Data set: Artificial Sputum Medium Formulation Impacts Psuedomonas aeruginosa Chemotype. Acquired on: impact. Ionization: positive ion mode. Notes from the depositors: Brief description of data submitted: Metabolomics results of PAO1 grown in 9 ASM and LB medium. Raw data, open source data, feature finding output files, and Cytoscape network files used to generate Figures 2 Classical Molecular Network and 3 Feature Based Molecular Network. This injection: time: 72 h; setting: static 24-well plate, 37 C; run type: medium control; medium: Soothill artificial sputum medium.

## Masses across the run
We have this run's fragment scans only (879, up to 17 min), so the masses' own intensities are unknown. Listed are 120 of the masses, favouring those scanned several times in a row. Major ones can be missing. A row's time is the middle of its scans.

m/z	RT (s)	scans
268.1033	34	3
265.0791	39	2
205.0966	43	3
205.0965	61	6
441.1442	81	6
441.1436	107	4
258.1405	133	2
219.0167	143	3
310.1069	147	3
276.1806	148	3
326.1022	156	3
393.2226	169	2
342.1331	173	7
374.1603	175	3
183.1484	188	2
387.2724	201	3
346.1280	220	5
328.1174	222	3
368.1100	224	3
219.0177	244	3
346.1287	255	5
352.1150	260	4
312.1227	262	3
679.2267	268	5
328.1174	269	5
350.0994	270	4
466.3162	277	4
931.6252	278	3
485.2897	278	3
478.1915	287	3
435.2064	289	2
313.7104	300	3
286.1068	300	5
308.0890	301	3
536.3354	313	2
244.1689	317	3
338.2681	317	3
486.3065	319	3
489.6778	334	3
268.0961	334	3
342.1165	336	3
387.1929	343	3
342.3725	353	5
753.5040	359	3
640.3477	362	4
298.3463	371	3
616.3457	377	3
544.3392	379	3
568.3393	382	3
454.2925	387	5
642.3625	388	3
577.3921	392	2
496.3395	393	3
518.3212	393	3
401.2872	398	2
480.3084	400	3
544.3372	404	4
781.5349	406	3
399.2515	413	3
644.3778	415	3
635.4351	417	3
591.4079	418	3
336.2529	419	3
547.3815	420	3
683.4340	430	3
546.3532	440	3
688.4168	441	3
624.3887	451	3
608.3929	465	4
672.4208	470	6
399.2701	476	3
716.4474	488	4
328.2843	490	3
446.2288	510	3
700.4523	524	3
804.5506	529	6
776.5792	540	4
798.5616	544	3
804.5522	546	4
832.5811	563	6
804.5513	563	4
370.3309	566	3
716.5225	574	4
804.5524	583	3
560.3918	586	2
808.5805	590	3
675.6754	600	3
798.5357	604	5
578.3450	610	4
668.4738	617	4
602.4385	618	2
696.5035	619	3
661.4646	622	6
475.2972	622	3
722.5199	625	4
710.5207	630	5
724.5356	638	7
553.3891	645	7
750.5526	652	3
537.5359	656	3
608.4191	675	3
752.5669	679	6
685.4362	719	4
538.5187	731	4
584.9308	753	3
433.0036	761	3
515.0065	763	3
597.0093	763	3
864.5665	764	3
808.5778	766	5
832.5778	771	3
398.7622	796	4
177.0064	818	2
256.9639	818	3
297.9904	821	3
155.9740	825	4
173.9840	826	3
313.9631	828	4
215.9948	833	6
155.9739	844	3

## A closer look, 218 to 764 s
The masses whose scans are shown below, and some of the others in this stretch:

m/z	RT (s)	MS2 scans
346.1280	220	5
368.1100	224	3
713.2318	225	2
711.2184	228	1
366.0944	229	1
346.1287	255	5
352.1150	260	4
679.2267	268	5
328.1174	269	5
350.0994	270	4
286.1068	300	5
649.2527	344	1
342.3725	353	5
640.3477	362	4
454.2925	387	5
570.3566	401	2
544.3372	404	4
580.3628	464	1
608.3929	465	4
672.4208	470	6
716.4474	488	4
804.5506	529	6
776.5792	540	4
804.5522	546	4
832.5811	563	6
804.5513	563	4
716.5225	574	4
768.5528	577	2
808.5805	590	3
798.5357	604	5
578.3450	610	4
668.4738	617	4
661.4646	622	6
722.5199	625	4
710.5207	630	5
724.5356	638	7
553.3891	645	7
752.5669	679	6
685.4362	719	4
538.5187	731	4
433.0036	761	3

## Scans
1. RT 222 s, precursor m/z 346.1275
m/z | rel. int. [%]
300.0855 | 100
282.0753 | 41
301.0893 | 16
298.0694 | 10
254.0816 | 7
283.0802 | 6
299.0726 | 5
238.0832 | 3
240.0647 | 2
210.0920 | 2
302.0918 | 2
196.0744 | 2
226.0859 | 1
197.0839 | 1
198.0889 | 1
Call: Likely formula C18H19NO6 ([M+H]+, ion C18H20NO6+). Confidence 0.86.
Assigned peaks:
300.0855 C16H14NO5+ (C2H6O lost)
298.0694 C16H12NO5+
282.0753 C16H12NO4+
254.0816 C15H12NO3+ (C3H8O3 lost)

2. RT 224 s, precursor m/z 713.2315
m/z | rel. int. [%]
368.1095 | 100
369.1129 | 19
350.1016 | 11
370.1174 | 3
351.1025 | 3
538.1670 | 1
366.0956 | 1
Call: Comes out with scan 1, and the two masses fit one molecule, C18H19NO6, as [M+H]+ there and [2M+Na]+ here. So this ion is probably C36H38N2NaO12+.
Assigned peaks:
368.1095 C18H19NNaO6+
350.1016 C20H16NO5+

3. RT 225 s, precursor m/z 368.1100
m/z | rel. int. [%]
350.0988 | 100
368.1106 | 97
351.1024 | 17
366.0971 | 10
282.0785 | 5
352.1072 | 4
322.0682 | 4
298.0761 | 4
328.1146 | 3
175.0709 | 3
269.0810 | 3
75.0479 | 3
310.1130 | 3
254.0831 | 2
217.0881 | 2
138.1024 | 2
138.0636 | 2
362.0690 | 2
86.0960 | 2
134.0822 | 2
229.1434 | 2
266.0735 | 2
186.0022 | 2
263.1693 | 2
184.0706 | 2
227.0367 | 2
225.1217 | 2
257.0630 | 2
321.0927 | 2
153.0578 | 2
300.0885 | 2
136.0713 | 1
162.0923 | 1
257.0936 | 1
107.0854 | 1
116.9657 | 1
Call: Elutes with scan 1, and together they fit one molecule, C18H19NO6, as [M+H]+ there and [M+Na]+ here. The ion is then C18H19NNaO6+.
Assigned peaks:
368.1106 C18H19NNaO6+ precursor
350.0988 C18H17NNaO5+ (H2O lost)
322.0682 C16H13NNaO5+ (C2H6O lost)

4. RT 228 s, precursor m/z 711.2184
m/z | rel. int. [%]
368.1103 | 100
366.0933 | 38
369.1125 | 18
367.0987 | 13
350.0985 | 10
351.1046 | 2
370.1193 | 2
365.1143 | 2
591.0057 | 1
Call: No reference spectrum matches. Tentative formulas, best first: C38H35N2O12+ 0.18.

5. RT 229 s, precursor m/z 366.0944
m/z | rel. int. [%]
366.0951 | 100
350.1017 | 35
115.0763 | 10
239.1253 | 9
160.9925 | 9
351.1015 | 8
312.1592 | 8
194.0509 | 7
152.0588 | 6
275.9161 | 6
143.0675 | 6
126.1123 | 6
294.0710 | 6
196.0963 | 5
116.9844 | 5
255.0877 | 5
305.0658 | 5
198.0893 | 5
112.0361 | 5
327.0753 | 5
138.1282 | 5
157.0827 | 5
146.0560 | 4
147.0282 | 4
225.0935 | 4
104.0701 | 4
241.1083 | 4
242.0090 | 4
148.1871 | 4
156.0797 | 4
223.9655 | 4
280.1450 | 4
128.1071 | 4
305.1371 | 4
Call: Tentative composition C18H17NNaO6+. Another ion of the same compound would help confirm this.

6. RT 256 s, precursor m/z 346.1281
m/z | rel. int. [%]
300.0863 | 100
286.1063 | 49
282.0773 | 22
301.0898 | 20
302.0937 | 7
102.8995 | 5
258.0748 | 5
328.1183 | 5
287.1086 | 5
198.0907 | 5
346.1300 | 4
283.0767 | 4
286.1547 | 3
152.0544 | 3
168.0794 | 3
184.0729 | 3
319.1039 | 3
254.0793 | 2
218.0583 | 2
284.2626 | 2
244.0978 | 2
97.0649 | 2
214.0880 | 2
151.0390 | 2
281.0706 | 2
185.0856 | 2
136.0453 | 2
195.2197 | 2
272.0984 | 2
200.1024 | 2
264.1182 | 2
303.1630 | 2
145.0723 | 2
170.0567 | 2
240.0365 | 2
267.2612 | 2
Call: Likely formula C18H19NO6 ([M+H]+, ion C18H20NO6+). Confidence 0.82.
Assigned peaks:
346.1300 C18H20NO6+ precursor
328.1183 C18H18NO5+ (H2O lost)
300.0863 C16H14NO5+ (C2H6O lost)
286.1063 C16H16NO4+ (C2H4O2 lost)
282.0773 C16H12NO4+
258.0748 C14H12NO4+ (C4H8O2 lost)
198.0907 C13H12NO+

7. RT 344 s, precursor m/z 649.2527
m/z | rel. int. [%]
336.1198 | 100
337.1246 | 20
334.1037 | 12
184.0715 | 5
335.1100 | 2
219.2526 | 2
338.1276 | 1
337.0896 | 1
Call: Composition C36H38N2NaO8+; not identified further. Confidence 0.91.
Assigned peaks:
336.1198 C18H19NNaO4+
334.1037 C18H17NNaO4+

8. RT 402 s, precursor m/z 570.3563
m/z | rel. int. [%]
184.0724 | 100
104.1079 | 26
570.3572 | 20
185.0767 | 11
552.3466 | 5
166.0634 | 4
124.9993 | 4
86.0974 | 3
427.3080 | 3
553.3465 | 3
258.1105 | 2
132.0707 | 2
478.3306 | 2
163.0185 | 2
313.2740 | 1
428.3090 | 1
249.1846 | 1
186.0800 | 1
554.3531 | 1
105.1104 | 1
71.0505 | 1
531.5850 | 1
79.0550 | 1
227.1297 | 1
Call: LPC 22:5, C30H52NO7P, [M+H]+; lysophosphatidylcholine by its class-specific fragments.
Assigned peaks:
570.3572 C30H53NO7P+ precursor
552.3466 C30H51NO6P+ (H2O lost)
104.1079 C5H14NO+

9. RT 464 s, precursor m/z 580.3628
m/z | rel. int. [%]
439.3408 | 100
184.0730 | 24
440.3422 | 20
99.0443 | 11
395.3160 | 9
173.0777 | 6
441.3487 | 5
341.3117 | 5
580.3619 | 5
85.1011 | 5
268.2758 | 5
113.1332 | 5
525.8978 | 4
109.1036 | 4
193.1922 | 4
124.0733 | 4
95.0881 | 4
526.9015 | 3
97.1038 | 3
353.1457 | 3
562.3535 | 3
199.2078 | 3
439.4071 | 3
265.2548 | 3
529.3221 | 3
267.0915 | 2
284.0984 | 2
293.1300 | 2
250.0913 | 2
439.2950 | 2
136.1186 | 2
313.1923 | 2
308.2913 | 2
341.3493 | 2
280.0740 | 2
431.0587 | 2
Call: Composition C28H55NO9P+; not identified further. Confidence 0.98.
Assigned peaks:
580.3619 C28H55NO9P+ precursor
441.3487 C26H50O3P+
439.3408 C26H47O5+
395.3160 C24H43O4+
113.1332 C8H17+
99.0443 C5H7O2+
85.1011 C6H13+

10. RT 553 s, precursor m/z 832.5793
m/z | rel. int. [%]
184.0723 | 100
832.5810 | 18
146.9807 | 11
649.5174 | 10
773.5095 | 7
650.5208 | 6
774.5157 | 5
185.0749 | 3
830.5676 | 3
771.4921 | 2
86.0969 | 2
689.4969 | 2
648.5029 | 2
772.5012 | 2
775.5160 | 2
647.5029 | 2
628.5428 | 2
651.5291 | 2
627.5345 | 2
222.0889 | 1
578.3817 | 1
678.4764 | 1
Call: Likely formula C48H82NO8P ([M+H]+, ion C48H83NO8P+). Confidence 0.92. Class: Glycerophospholipids.
Assigned peaks:
832.5810 C48H83NO8P+ precursor
773.5095 C45H74O8P+ (C3H9N lost)

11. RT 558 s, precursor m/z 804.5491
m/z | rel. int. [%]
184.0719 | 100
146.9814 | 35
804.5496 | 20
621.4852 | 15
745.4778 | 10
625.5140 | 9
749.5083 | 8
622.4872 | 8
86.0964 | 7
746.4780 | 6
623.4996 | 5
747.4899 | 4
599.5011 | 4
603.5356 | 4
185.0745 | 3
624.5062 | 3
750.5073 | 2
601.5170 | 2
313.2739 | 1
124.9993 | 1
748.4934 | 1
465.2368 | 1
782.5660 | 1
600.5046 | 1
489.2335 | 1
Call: Composition C46H79NO8P+; not identified further. Confidence 0.94.
Assigned peaks:
804.5496 C46H79NO8P+ precursor
749.5083 C43H74O8P+ (C3H5N lost)
746.4780 C42H69NO8P+ (C4H10 lost)
745.4778 C43H70O8P+ (C3H9N lost)
623.4996 C34H72O7P+
86.0964 C5H12N+

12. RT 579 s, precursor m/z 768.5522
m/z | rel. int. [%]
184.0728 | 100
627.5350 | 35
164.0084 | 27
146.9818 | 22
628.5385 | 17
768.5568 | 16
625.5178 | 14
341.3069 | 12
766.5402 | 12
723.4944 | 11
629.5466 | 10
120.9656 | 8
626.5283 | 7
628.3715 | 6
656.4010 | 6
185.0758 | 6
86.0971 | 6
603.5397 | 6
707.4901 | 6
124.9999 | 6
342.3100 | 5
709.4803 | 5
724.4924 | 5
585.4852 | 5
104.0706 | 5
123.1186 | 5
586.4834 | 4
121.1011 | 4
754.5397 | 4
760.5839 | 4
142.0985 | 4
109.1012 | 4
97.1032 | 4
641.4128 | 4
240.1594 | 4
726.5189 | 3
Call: Composition C43H79NO8P+; not identified further. Confidence 0.99. Class: Glycerophospholipids.
Assigned peaks:
768.5568 C43H79NO8P+ precursor
754.5397 C42H77NO8P+ (CH2 lost)
724.4924 C40H71NO8P+ (C3H8 lost)
723.4944 C41H72O8P+ (C2H7N lost)
709.4803 C40H70O8P+ (C3H9N lost)
627.5350 C41H71O4+
626.5283 C37H73NO4P+
586.4834 C37H64NO4+
585.4852 C38H65O4+
341.3069 C24H39N+•
124.9999 C2H6O4P+
121.1011 C9H13+
104.0706 C4H10NO2+
86.0971 C5H12N+

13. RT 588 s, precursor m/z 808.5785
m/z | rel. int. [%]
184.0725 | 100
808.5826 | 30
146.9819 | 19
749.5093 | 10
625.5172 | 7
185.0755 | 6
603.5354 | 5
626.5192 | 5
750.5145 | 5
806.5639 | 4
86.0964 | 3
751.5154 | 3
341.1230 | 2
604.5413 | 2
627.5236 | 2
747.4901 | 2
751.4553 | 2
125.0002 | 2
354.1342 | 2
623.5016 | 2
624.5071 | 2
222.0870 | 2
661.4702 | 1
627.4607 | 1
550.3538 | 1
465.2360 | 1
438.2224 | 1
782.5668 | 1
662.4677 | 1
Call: Level 4: C44H84NO8P | [M+Na]+.
Assigned peaks:
808.5826 C44H84NNaO8P+ precursor
749.5093 C41H75NaO8P+ (C3H9N lost)
603.5354 C39H71O4+
146.9819 C2H5NaO4P+

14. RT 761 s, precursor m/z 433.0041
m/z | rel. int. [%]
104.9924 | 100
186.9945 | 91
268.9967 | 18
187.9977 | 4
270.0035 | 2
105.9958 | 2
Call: Probably not a sample metabolite as such: salt cluster ion, C10H15O10Na6+. Confidence 0.68.

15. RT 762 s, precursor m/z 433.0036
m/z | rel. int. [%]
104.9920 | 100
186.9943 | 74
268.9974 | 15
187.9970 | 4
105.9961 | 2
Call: Probably not a sample metabolite as such: salt cluster ion, C10H15O10Na6+. Confidence 0.87.

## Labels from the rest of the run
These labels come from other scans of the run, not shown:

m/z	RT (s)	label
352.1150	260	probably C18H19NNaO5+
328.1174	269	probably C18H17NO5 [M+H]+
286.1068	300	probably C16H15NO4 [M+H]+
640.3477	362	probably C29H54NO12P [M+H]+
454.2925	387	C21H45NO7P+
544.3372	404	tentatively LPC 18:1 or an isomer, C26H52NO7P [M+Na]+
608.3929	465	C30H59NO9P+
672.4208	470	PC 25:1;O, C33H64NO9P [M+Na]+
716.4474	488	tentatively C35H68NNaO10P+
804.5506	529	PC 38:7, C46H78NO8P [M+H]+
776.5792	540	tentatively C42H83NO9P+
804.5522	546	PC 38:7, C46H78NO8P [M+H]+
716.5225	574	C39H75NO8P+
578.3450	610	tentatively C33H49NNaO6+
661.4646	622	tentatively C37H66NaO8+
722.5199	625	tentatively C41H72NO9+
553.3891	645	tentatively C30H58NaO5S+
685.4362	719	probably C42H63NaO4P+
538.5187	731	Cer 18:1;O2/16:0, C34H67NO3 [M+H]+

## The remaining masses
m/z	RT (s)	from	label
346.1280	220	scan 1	probably C18H19NO6 [M+H]+
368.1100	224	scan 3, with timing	probably [M+Na]+ of the molecule that gives 346.1280 (C18H19NO6)
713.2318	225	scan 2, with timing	probably [2M+Na]+ of the molecule that gives 346.1280 (C18H19NO6)
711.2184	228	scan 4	no label
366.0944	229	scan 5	tentatively C18H17NNaO6+
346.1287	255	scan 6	probably C18H19NO6 [M+H]+
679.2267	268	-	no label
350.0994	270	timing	probably [M+Na]+ of the molecule that gives 328.1174 (C18H17NO5)
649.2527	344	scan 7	C36H38N2NaO8+
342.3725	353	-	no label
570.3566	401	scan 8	LPC 22:5, C30H52NO7P [M+H]+
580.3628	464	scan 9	C28H55NO9P+
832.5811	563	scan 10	probably C48H82NO8P [M+H]+
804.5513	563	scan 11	C46H79NO8P+
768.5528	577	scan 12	C43H79NO8P+
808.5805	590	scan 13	probably C44H84NO8P [M+Na]+
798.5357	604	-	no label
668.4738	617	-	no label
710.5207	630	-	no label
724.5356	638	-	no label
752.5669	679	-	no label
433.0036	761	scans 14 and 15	probably a salt cluster ion

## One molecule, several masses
- At 220 s, 3 masses probably come from one molecule, C18H19NO6: 346.1280 [M+H]+, 368.1100 [M+Na]+ and 713.2318 [2M+Na]+.
- At 269 s, 2 masses probably come from one molecule, C18H17NO5: 328.1174 [M+H]+ and 350.0994 [M+Na]+.